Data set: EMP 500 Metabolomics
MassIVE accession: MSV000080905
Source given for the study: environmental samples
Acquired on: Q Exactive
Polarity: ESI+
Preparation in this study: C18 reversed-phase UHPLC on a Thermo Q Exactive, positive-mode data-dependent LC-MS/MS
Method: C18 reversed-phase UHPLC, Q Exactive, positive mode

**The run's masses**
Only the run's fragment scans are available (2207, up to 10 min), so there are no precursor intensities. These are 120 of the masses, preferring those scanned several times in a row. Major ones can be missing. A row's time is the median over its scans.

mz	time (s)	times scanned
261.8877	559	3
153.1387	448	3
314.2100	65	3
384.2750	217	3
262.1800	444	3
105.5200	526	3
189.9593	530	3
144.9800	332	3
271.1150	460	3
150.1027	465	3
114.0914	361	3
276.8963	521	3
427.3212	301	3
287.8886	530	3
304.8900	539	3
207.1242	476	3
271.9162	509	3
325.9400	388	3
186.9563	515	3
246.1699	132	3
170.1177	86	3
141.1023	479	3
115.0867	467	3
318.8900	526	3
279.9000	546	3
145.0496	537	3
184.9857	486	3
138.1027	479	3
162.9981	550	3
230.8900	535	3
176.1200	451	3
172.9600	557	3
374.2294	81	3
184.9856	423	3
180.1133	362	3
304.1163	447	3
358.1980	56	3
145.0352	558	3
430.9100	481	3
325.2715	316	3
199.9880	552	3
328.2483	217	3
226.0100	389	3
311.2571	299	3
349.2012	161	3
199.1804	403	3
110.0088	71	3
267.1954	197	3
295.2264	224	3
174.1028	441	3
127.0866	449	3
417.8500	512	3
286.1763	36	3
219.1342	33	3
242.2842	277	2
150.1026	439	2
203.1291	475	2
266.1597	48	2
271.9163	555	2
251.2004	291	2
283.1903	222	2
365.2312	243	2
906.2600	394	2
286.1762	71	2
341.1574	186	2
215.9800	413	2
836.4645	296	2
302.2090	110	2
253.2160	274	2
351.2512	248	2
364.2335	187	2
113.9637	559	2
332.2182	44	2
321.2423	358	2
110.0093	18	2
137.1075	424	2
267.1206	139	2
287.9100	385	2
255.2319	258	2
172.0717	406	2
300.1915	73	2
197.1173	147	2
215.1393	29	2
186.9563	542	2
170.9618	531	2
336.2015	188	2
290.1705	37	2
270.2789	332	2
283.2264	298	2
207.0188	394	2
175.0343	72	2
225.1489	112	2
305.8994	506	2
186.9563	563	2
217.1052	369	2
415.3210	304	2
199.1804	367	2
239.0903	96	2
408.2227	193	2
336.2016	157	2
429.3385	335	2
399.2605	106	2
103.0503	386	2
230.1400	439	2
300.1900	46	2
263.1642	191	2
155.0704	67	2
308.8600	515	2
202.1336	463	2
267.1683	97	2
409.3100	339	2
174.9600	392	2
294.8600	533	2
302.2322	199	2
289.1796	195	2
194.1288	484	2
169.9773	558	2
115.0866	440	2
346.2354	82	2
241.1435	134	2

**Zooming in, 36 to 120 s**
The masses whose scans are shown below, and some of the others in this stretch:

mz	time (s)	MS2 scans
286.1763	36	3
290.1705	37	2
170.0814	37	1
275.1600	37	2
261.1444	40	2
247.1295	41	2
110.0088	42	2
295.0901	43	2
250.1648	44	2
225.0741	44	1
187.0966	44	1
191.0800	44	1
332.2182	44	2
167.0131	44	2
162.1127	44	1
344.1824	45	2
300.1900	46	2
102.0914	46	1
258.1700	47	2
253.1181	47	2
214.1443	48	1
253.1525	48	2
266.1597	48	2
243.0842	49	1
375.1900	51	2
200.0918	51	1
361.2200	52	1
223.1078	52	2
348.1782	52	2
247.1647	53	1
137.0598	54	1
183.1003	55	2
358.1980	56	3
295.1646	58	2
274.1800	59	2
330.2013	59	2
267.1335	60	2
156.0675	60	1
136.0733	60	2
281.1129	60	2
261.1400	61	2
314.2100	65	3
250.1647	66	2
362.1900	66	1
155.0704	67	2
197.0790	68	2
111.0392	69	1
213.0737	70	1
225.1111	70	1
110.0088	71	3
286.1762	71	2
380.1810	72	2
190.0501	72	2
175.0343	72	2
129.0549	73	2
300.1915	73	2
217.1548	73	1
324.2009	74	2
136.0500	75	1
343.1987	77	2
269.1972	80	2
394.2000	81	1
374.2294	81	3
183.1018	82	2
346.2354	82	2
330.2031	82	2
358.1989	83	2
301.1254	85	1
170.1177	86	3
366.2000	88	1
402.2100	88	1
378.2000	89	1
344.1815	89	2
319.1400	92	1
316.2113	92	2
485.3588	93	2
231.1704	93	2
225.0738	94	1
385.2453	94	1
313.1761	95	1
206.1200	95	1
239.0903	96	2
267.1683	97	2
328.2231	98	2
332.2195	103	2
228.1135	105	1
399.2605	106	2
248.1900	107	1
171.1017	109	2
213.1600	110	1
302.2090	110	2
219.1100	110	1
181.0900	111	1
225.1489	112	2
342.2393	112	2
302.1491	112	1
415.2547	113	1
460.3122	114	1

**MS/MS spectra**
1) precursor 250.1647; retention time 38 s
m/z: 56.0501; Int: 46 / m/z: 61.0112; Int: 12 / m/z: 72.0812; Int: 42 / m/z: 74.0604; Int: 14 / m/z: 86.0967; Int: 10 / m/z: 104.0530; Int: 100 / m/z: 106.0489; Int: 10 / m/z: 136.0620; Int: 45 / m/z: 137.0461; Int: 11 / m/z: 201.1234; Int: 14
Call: Tentative composition C11H24NO5+. This scan alone may not settle the call.

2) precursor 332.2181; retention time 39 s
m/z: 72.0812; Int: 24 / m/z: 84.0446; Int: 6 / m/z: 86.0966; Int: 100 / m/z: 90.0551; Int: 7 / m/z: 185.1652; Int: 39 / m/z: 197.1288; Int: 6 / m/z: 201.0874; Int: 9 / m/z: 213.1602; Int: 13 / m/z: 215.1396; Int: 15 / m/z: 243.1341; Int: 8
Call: Tentatively Leu-Val-Thr, CC(C)CC(N)C(=O)NC(C(=O)NC(C(=O)O)C(C)O)C(C)C or a related isomer (C15H29N3O5, [M+H]+). Class: Polypeptides.
Structure candidates for C15H29N3O5 [M+H]+, most likely first: Leu-Val-Thr, CC(C)CC(N)C(=O)NC(C(=O)NC(C(=O)O)C(C)O)C(C)C, p=0.09 | Val-Leu-Thr, CC(C)CC(NC(=O)C(N)C(C)C)C(=O)NC(C(=O)O)C(C)O, p=0.05 | Ile-Val-Thr, CCC(C)C(N)C(=O)NC(C(=O)NC(C(=O)O)C(C)O)C(C)C, p=0.04 | other, p=0.82
Peak formulas, by exact mass: 243.1341 C11H19N2O4+ (C4H11NO lost) | 215.1396 C10H19N2O3+ | 213.1602 C11H21N2O2+ | 201.0874 C8H13N2O4+ | 197.1288 C10H17N2O2+ | 185.1652 C10H21N2O+ | 90.0551 C3H8NO2+ | 86.0966 C5H12N+ | 84.0446 C4H6NO+ | 72.0812 C4H10N+

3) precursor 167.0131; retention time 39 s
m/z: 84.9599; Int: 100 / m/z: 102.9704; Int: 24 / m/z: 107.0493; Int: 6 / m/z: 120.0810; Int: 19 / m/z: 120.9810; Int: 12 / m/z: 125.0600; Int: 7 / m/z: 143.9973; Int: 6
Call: Reads as calcium adduct ion (CaC5H7N2O2+).

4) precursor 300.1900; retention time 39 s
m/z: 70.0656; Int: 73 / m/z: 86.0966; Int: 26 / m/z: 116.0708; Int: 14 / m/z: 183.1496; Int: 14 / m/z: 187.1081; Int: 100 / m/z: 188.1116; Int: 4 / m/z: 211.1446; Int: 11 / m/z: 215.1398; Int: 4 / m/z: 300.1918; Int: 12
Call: Ion C14H26N3O4+, likely [M+H]+ of C14H25N3O4; structure open. Class: Carboxylic acids and derivatives.
Structure candidates for C14H25N3O4 [M+H]+, most likely first: Ile-Pro-Ala, CCC(C)C(N)C(=O)N1CCCC1C(=O)NC(C)C(=O)O, p=0.16 | Leu-Pro-Ala, CC(C)CC(N)C(=O)N1CCCC1C(=O)NC(C)C(=O)O, p=0.11 | other, p=0.73
Peak formulas, by exact mass: 300.1918 C14H26N3O4+ precursor | 215.1398 C10H19N2O3+ (C4H7NO lost) | 211.1446 C11H19N2O2+ (C3H7NO2 lost) | 187.1081 C8H15N2O3+ | 183.1496 C10H19N2O+ | 116.0708 C5H10NO2+ | 86.0966 C5H12N+ | 70.0656 C4H8N+

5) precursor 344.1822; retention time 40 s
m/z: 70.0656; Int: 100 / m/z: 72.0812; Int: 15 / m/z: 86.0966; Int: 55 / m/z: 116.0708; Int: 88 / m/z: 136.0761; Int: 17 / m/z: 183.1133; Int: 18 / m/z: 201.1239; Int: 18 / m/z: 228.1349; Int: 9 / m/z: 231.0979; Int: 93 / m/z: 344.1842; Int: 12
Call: Ion C15H26N3O6+, likely [M+H]+ of C15H25N3O6; structure open. Class: Polypeptides.
Structure candidates for C15H25N3O6 [M+H]+, most likely first: Ile-Asp-Pro, CCC(C)C(N)C(=O)NC(CC(=O)O)C(=O)N1CCCC1C(=O)O, p=0.49 | Leu-Asp-Pro, CC(C)CC(N)C(=O)NC(CC(=O)O)C(=O)N1CCCC1C(=O)O, p=0.11 | other, p=0.40
Peak formulas, by exact mass: 344.1842 C15H26N3O6+ precursor | 231.0979 C9H15N2O5+ | 228.1349 C10H18N3O3+ | 201.1239 C9H17N2O3+ | 183.1133 C9H15N2O2+ | 136.0761 C8H10NO+ | 116.0708 C5H10NO2+ | 86.0966 C5H12N+ | 72.0812 C4H10N+ | 70.0656 C4H8N+

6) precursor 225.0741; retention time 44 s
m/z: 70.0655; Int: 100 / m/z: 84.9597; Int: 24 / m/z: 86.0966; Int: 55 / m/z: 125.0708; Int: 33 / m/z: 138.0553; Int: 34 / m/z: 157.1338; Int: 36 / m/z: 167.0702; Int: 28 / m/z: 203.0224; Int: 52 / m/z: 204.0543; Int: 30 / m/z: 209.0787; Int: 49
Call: Tentative composition C10H10N4NaO+. Another ion of the same compound would help confirm this. Much of the strong signal is not assigned to this ion.

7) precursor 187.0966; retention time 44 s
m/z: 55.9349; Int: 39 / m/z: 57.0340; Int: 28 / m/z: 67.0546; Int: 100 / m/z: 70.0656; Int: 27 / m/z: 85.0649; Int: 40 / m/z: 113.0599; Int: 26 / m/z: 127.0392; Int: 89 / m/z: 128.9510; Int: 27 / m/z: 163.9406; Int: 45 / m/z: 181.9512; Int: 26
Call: By mass alone: 70.0656 C4H8N+, 67.0546 C5H7+, 57.0340 C3H5O+. Often a marker: 70.0656 (proline immonium); isomers are possible. No formula scored well. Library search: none.

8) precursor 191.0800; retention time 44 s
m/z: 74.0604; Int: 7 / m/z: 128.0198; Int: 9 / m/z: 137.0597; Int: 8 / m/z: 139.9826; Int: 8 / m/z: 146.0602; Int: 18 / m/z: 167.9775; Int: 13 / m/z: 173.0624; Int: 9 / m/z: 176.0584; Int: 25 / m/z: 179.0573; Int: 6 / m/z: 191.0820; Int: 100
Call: Ion C10H11N2O2+, likely [M+H]+ of C10H10N2O2; structure open.

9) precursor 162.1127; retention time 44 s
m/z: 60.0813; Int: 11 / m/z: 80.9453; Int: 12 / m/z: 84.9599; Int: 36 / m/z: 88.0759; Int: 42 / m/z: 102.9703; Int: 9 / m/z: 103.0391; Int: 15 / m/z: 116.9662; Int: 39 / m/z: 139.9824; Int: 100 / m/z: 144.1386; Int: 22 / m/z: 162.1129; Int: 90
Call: Composition C7H16NO3+; not identified further.

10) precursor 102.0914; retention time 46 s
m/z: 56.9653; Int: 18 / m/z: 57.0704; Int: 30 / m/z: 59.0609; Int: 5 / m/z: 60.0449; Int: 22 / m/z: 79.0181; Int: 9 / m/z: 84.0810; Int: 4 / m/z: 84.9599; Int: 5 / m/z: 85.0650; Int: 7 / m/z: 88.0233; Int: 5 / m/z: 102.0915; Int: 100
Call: Composition C5H12NO+; not identified further.
Peak formulas, by exact mass: 102.0915 C5H12NO+ precursor | 85.0650 C5H9O+ (NH3 lost) | 84.0810 C5H10N+ (H2O lost) | 60.0449 C2H6NO+ (C3H6 lost) | 57.0704 C4H9+ (CH3NO lost)

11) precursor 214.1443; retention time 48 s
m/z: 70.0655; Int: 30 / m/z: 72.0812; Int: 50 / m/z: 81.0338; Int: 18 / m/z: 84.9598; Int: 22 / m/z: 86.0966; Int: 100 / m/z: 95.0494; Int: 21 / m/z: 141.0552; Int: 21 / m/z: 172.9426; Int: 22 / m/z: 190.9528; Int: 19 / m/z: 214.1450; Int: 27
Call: Composition C11H20NO3+; not identified further.
Peak formulas, by exact mass: 214.1450 C11H20NO3+ precursor | 141.0552 C7H9O3+ (C4H11N lost) | 95.0494 C6H7O+ | 86.0966 C5H12N+ | 81.0338 C5H5O+ | 72.0812 C4H10N+ | 70.0655 C4H8N+

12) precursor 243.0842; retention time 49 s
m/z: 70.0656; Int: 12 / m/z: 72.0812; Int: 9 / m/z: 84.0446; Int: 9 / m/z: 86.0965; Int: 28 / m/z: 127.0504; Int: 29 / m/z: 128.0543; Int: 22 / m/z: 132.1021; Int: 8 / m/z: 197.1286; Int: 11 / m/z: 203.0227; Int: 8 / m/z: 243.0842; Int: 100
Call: By mass alone: 84.0446 C4H6NO+, 72.0812 C4H10N+, 70.0656 C4H8N+. Often a marker: 84.0446 (glutamate or glutamine fragment), 70.0656 (proline immonium); isomers are possible. No formula scored well. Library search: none.

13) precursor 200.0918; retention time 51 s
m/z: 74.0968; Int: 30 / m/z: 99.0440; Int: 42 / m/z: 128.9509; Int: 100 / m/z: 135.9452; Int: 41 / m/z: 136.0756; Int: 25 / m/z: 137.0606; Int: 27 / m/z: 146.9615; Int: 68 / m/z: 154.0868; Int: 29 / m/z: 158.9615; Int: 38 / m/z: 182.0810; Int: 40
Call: Tentative composition C9H14NO4+.
Peak formulas, by exact mass: 182.0810 C9H12NO3+ (H2O lost) | 154.0868 C8H12NO2+ (CH2O2 lost) | 137.0606 C8H9O2+ (CH5NO2 lost) | 136.0756 C8H10NO+ (CH2O2 + H2O lost) | 99.0440 C5H7O2+

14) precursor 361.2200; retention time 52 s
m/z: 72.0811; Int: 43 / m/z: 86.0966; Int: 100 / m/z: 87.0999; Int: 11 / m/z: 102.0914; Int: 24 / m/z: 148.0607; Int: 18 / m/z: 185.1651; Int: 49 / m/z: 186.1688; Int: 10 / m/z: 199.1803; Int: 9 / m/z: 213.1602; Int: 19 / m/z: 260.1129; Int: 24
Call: By mass alone: 86.0966 C5H12N+, 72.0811 C4H10N+. Often a marker: 86.0966 (leucine or isoleucine immonium); isomers are possible. No formula scored well. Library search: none.

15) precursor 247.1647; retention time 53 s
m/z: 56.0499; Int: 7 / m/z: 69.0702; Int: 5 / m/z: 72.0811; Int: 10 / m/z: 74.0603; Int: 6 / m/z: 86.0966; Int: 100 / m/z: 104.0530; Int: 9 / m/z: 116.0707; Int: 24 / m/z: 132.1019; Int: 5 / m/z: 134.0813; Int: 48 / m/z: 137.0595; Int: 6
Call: Ion C11H23N2O4+, likely [M+H]+ of C11H22N2O4; structure open. Class: Carboxylic acids and derivatives.
Peak formulas, by exact mass: 137.0595 C8H9O2+ | 134.0813 C5H12NO3+ | 132.1019 C6H14NO2+ | 116.0707 C5H10NO2+ | 86.0966 C5H12N+ | 74.0603 C3H8NO+ | 72.0811 C4H10N+ | 69.0702 C5H9+ | 56.0499 C3H6N+

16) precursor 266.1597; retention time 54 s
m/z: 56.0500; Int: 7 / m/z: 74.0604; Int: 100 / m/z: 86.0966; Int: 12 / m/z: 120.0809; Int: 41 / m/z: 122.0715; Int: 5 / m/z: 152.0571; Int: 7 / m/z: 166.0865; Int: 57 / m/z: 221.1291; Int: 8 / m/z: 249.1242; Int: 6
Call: Composition C11H24NO6+; not identified further.
Peak formulas, by exact mass: 166.0865 C9H12NO2+

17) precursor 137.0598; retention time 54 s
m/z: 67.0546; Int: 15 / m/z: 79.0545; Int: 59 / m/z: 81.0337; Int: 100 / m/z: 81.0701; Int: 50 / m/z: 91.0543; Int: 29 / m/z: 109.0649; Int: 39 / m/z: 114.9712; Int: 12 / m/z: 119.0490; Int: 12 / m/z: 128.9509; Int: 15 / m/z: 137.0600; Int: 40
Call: Composition C8H9O2+; not identified further.
Peak formulas, by exact mass: 137.0600 C8H9O2+ precursor | 119.0490 C8H7O+ (H2O lost) | 109.0649 C7H9O+ (CO lost) | 91.0543 C7H7+ (CH2O2 lost) | 81.0701 C6H9+ (C2O2 lost) | 81.0337 C5H5O+ (C3H4O lost) | 79.0545 C6H7+ (C2H2O2 lost) | 67.0546 C5H7+ (C3H2O2 lost)

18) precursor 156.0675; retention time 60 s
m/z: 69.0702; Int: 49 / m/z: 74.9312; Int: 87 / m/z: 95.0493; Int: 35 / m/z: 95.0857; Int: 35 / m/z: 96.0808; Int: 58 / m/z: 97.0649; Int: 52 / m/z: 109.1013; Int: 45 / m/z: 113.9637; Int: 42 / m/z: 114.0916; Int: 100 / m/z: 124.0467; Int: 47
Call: Ion C7H10NO3+, likely [M+H]+ of C7H9NO3; structure open. Much of the strong signal is not assigned to this ion.

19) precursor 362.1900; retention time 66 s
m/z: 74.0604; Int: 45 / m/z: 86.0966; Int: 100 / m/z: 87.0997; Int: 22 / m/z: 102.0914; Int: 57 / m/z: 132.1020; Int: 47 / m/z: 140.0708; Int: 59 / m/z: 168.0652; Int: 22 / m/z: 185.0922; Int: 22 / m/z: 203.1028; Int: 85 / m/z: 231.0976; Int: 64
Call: Tentative composition C15H28N3O7+. This scan alone may not settle the call.
Peak formulas, by exact mass: 231.0976 C9H15N2O5+ | 203.1028 C8H15N2O4+ | 185.0922 C8H13N2O3+ | 168.0652 C8H10NO3+ | 140.0708 C7H10NO2+ | 132.1020 C6H14NO2+ | 102.0914 C5H12NO+ | 86.0966 C5H12N+ | 74.0604 C3H8NO+

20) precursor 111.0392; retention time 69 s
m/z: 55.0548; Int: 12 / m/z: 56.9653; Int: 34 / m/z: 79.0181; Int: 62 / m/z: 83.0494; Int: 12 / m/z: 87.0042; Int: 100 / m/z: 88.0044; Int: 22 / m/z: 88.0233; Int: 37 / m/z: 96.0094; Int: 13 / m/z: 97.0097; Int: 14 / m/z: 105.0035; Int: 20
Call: No formula scored well. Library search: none.

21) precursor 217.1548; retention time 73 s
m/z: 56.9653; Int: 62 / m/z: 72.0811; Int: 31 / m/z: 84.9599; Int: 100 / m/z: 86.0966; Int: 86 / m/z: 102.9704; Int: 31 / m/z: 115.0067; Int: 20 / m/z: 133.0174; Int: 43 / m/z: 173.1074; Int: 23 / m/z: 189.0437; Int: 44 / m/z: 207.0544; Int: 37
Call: Ion C10H21N2O3+, likely [M+H]+ of C10H20N2O3; structure open. Much of the strong signal is not assigned to this ion.

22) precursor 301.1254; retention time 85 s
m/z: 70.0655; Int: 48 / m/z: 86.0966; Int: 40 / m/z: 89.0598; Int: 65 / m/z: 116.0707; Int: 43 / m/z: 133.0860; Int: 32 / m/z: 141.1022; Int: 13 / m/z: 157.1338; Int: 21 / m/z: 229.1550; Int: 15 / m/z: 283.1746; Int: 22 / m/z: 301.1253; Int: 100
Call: By mass alone: 116.0707 C5H10NO2+, 89.0598 C4H9O2+, 86.0966 C5H12N+, 70.0655 C4H8N+. Often a marker: 89.0598 (polyethylene glycol unit), 86.0966 (leucine or isoleucine immonium), 70.0655 (proline immonium); isomers are possible. No formula scored well. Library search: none.

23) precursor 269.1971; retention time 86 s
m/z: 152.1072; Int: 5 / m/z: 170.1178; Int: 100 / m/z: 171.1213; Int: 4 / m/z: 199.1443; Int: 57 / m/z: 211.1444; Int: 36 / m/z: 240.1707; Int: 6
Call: Tentative composition C13H25N4O2+. Another ion of the same compound would help confirm this.
Peak formulas, by exact mass: 240.1707 C12H22N3O2+ (CH3N lost) | 211.1444 C11H19N2O2+ (C2H6N2 lost) | 199.1443 C10H19N2O2+ (C3H6N2 lost) | 170.1178 C9H16NO2+ (C4H9N3 lost) | 152.1072 C9H14NO+

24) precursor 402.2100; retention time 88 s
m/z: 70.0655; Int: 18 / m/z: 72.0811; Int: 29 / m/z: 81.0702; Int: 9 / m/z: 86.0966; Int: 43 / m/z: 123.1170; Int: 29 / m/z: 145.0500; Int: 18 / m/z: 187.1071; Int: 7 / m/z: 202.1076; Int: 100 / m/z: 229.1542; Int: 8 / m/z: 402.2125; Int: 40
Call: Ion C19H32NO8+, likely [M+H]+ of C19H31NO8; structure open. Class: Carboxylic acids and derivatives.
Structure candidates for C19H31NO8 [M+H]+, most likely first: CC1(C)CC(OC(=O)CCC(=O)O)CC(C)(C)N1CCOC(=O)CCC(=O)O (in silico), p=0.22 | other, p=0.78
Peak formulas, by exact mass: 402.2125 C19H32NO8+ precursor | 202.1076 C9H16NO4+ | 145.0500 C6H9O4+ | 123.1170 C9H15+ | 86.0966 C5H12N+ | 81.0702 C6H9+ | 72.0811 C4H10N+ | 70.0655 C4H8N+

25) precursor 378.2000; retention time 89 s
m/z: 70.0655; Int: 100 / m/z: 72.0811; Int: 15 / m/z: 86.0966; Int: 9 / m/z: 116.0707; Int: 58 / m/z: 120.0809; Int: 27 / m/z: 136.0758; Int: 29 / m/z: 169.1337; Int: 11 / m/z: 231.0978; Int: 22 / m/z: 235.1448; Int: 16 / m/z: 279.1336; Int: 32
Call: Ion C19H28N3O5+, likely [M+H]+ of C19H27N3O5; structure open. This scan alone may not settle the call.
Structure candidates for C19H27N3O5 [M+H]+, most likely first: Val-Tyr-Pro, CC(C)C(N)C(=O)NC(Cc1ccc(O)cc1)C(=O)N1CCCC1C(=O)O, p=0.20 | Tyr-Val-Pro, CC(C)C(NC(=O)C(N)Cc1ccc(O)cc1)C(=O)N1CCCC1C(=O)O, p=0.14 | other, p=0.66
Peak formulas, by exact mass: 279.1336 C14H19N2O4+ (C5H9NO lost) | 235.1448 C13H19N2O2+ | 231.0978 C9H15N2O5+ | 169.1337 C9H17N2O+ | 136.0758 C8H10NO+ | 120.0809 C8H10N+ | 116.0707 C5H10NO2+ | 86.0966 C5H12N+ | 72.0811 C4H10N+ | 70.0655 C4H8N+

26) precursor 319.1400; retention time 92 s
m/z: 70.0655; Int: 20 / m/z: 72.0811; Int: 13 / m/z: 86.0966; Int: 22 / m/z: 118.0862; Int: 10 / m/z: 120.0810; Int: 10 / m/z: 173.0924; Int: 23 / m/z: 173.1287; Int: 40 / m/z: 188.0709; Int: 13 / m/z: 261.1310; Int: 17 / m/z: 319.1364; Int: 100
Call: Formula candidates: C15H19N4O4+, score 0.58. The first would be C15H18N4O4 as [M+H]+. Assuming C15H19N4O4+: assigned product ions: 188.0709 C11H10NO2+, 173.0924 C7H13N2O3+, 120.0810 C8H10N+, 118.0862 C5H12NO2+, 86.0966 C5H12N+, 72.0811 C4H10N+, 70.0655 C4H8N+. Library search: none.

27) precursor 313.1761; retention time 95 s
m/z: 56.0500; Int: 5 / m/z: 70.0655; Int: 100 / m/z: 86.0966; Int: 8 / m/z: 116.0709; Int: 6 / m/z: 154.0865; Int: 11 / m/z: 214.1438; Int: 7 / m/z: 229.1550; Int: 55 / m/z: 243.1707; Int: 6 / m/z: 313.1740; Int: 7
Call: Tentative composition C15H25N2O5+. Another ion of the same compound would help confirm this.
Peak formulas, by exact mass: 313.1740 C15H25N2O5+ precursor | 243.1707 C12H23N2O3+ (C3H2O2 lost) | 229.1550 C11H21N2O3+ (C4H4O2 lost) | 214.1438 C11H20NO3+ (C4H5NO2 lost) | 154.0865 C8H12NO2+ | 116.0709 C5H10NO2+ | 86.0966 C5H12N+ | 70.0655 C4H8N+ | 56.0500 C3H6N+

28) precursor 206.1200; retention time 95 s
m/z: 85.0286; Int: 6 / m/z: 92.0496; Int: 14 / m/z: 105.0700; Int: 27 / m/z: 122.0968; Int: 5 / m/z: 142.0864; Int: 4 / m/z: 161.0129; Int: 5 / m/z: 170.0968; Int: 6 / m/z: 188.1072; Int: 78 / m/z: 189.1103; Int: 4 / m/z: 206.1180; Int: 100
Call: No formula scored well. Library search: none.

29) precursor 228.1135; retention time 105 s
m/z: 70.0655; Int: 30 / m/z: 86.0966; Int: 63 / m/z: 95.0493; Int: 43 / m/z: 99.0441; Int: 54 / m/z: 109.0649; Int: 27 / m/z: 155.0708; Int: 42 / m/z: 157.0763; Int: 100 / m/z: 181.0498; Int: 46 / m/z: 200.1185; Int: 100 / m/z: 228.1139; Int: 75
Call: Ion C13H14N3O+, likely [M+H]+ of C13H13N3O; structure open.
Peak formulas, by exact mass: 228.1139 C13H14N3O+ precursor | 200.1185 C12H14N3+ (CO lost) | 157.0763 C10H9N2+ (C3H5NO lost) | 109.0649 C7H9O+ | 95.0493 C6H7O+ | 70.0655 C4H8N+

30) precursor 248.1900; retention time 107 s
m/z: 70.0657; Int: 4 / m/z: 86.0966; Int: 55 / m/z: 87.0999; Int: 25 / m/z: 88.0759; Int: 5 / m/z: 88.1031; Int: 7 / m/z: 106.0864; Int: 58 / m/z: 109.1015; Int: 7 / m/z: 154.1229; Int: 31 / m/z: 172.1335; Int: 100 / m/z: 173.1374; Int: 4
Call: By mass alone: 86.0966 C5H12N+. Often a marker: 86.0966 (leucine or isoleucine immonium); isomers are possible. No formula scored well. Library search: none.

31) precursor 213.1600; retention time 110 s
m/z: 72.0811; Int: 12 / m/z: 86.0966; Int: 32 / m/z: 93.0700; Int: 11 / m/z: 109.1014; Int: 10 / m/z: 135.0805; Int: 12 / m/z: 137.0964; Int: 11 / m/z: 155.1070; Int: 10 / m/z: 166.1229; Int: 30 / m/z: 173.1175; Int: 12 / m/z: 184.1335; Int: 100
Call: Tentative composition C11H21N2O2+. Another ion of the same compound would help confirm this.
Peak formulas, by exact mass: 184.1335 C10H18NO2+ (CH3N lost) | 166.1229 C10H16NO+ (CH5NO lost) | 155.1070 C9H15O2+ (C2H6N2 lost) | 137.0964 C9H13O+ (C2H8N2O lost) | 135.0805 C9H11O+ | 109.1014 C8H13+ | 93.0700 C7H9+ | 86.0966 C5H12N+ | 72.0811 C4H10N+

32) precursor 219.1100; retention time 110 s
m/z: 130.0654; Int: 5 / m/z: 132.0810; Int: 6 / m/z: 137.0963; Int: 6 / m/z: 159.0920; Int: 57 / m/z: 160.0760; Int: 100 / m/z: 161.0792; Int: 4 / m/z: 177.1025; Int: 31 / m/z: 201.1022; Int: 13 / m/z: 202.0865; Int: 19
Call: Formula candidates: C10H16N2NaO2+, score 0.15. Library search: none.

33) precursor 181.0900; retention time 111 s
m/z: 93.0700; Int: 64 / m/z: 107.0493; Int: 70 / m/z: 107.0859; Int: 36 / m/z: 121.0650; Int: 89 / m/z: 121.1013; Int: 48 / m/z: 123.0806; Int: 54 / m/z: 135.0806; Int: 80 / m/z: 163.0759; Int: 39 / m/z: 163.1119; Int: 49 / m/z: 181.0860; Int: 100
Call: No formula scored well. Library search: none.

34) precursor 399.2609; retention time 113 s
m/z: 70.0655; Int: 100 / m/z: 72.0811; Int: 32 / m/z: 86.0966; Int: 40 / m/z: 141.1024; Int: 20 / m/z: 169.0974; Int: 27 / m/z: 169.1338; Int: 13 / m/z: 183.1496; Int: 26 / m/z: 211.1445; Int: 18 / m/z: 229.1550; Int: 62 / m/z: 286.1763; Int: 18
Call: Tentatively CCC(C)C(NC(=O)C1CCCN1C(=O)C(NC(=O)C(C)N)C(C)C)C(=O)O or a related isomer (C19H34N4O5, [M+H]+). Class: Polypeptides.
Structure candidates for C19H34N4O5 [M+H]+, most likely first: CCC(C)C(NC(=O)C1CCCN1C(=O)C(NC(=O)C(C)N)C(C)C)C(=O)O, p=0.13 | CC(C)CC(NC(=O)C(C)NC(=O)C(N)C(C)C)C(=O)N1CCCC1C(=O)O (in silico), p=0.03 | other, p=0.84
Peak formulas, by exact mass: 286.1763 C13H24N3O4+ | 229.1550 C11H21N2O3+ | 211.1445 C11H19N2O2+ | 183.1496 C10H19N2O+ | 169.1338 C9H17N2O+ | 169.0974 C8H13N2O2+ | 141.1024 C7H13N2O+ | 86.0966 C5H12N+ | 72.0811 C4H10N+ | 70.0655 C4H8N+

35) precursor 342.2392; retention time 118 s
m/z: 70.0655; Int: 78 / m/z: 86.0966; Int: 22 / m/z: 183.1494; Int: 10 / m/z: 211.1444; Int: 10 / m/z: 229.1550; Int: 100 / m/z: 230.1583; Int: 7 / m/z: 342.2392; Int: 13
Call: [M+H]+ of diprotin A (C17H31N3O4); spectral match. CCC(C)C(N)C(=O)N1CCCC1C(=O)NC(C(=O)O)C(C)CC Stereochemistry is not determined. Compound class: Organic acids and derivatives > Carboxylic acids and derivatives.
Peak formulas, by exact mass: 342.2392 C17H32N3O4+ precursor | 229.1550 C11H21N2O3+ | 211.1444 C11H19N2O2+ | 183.1494 C10H19N2O+ | 86.0966 C5H12N+ | 70.0655 C4H8N+

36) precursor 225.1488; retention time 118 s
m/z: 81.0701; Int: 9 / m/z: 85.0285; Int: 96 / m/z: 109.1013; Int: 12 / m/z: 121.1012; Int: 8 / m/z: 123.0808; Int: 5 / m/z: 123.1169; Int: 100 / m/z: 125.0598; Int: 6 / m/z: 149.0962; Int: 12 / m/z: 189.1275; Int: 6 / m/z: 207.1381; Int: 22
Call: Composition C13H21O3+; not identified further.
Peak formulas, by exact mass: 207.1381 C13H19O2+ (H2O lost) | 189.1275 C13H17O+ (2 H2O lost) | 149.0962 C10H13O+ (C3H8O2 lost) | 125.0598 C7H9O2+ | 123.1169 C9H15+ | 123.0808 C8H11O+ | 109.1013 C8H13+ | 85.0285 C4H5O2+ | 81.0701 C6H9+

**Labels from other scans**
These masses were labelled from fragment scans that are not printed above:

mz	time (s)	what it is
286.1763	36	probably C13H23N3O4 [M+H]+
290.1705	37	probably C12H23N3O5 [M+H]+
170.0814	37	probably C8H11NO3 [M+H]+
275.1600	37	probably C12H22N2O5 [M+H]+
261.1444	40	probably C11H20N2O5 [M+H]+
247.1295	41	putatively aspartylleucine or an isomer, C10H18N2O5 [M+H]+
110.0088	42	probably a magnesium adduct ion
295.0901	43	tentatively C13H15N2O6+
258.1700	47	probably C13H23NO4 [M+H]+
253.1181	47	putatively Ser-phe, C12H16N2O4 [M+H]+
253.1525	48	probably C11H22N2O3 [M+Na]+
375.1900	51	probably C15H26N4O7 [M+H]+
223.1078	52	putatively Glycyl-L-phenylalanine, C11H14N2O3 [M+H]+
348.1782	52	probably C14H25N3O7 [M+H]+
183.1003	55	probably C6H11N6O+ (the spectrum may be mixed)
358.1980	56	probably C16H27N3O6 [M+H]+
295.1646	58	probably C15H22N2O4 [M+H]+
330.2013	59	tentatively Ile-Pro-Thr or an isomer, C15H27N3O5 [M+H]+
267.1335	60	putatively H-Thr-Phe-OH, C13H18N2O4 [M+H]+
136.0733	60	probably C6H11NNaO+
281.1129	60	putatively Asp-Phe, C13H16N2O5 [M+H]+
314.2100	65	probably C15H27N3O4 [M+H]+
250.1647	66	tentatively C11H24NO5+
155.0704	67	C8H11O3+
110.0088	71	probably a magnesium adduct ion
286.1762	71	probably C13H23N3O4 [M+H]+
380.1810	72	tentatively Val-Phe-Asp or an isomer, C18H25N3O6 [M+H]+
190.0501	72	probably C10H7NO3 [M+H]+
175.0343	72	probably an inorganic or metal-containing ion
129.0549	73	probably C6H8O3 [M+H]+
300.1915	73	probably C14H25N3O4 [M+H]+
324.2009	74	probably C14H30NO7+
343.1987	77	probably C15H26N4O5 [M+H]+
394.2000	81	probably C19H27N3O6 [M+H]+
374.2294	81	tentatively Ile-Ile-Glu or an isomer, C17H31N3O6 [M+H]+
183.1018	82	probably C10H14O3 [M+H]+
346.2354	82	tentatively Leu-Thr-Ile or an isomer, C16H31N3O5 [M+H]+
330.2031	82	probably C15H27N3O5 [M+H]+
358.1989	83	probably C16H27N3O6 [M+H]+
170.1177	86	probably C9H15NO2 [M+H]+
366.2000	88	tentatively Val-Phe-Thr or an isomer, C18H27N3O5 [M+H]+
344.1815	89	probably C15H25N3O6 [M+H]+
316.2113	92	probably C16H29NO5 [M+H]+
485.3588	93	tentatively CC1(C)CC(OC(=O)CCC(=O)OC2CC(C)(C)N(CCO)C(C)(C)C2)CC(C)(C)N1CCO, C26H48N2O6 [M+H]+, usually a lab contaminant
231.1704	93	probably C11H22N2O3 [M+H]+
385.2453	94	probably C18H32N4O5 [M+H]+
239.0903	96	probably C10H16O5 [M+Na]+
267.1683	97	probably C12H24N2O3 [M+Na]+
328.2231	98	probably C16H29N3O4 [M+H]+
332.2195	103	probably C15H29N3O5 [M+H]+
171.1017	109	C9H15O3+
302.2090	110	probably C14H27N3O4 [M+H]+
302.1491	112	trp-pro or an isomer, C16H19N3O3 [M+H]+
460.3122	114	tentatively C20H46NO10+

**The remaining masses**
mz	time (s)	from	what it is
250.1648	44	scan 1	tentatively C11H24NO5+
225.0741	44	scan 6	tentatively C10H10N4NaO+ (the spectrum may be mixed)
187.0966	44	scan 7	no label
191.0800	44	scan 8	probably C10H10N2O2 [M+H]+
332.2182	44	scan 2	tentatively Leu-Val-Thr or an isomer, C15H29N3O5 [M+H]+
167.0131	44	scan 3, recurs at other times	probably a calcium adduct ion (perhaps background, or a peak's tail)
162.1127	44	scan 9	probably C7H16NO3+
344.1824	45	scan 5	probably C15H25N3O6 [M+H]+
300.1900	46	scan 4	probably C14H25N3O4 [M+H]+
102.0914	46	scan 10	C5H12NO+
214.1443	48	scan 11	C11H20NO3+
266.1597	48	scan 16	C11H24NO6+
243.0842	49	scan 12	no label
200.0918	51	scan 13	tentatively C9H14NO4+
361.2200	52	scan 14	no label
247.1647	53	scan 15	probably C11H22N2O4 [M+H]+
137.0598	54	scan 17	C8H9O2+
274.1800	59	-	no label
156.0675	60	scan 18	probably C7H9NO3 [M+H]+ (the spectrum may be mixed)
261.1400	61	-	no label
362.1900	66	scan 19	tentatively C15H28N3O7+
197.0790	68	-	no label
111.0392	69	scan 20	no label
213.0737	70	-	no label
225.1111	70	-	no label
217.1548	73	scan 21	probably C10H20N2O3 [M+H]+ (the spectrum may be mixed)
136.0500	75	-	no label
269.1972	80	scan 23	tentatively C13H25N4O2+
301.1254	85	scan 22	no label
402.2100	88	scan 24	probably C19H31NO8 [M+H]+
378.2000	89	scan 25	probably C19H27N3O5 [M+H]+
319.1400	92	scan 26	no label
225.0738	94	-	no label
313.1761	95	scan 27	tentatively C15H25N2O5+
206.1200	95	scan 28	no label
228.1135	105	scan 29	probably C13H13N3O [M+H]+
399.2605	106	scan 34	tentatively CCC(C)C(NC(=O)C1CCCN1C(=O)C(NC(=O)C(C)N)C(C)C)C(=O)O or an isomer, C19H34N4O5 [M+H]+
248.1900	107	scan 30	no label
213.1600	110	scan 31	tentatively C11H21N2O2+
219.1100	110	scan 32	no label
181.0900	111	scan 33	no label
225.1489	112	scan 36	C13H21O3+
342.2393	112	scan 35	putatively diprotin A or an isomer, C17H31N3O4 [M+H]+
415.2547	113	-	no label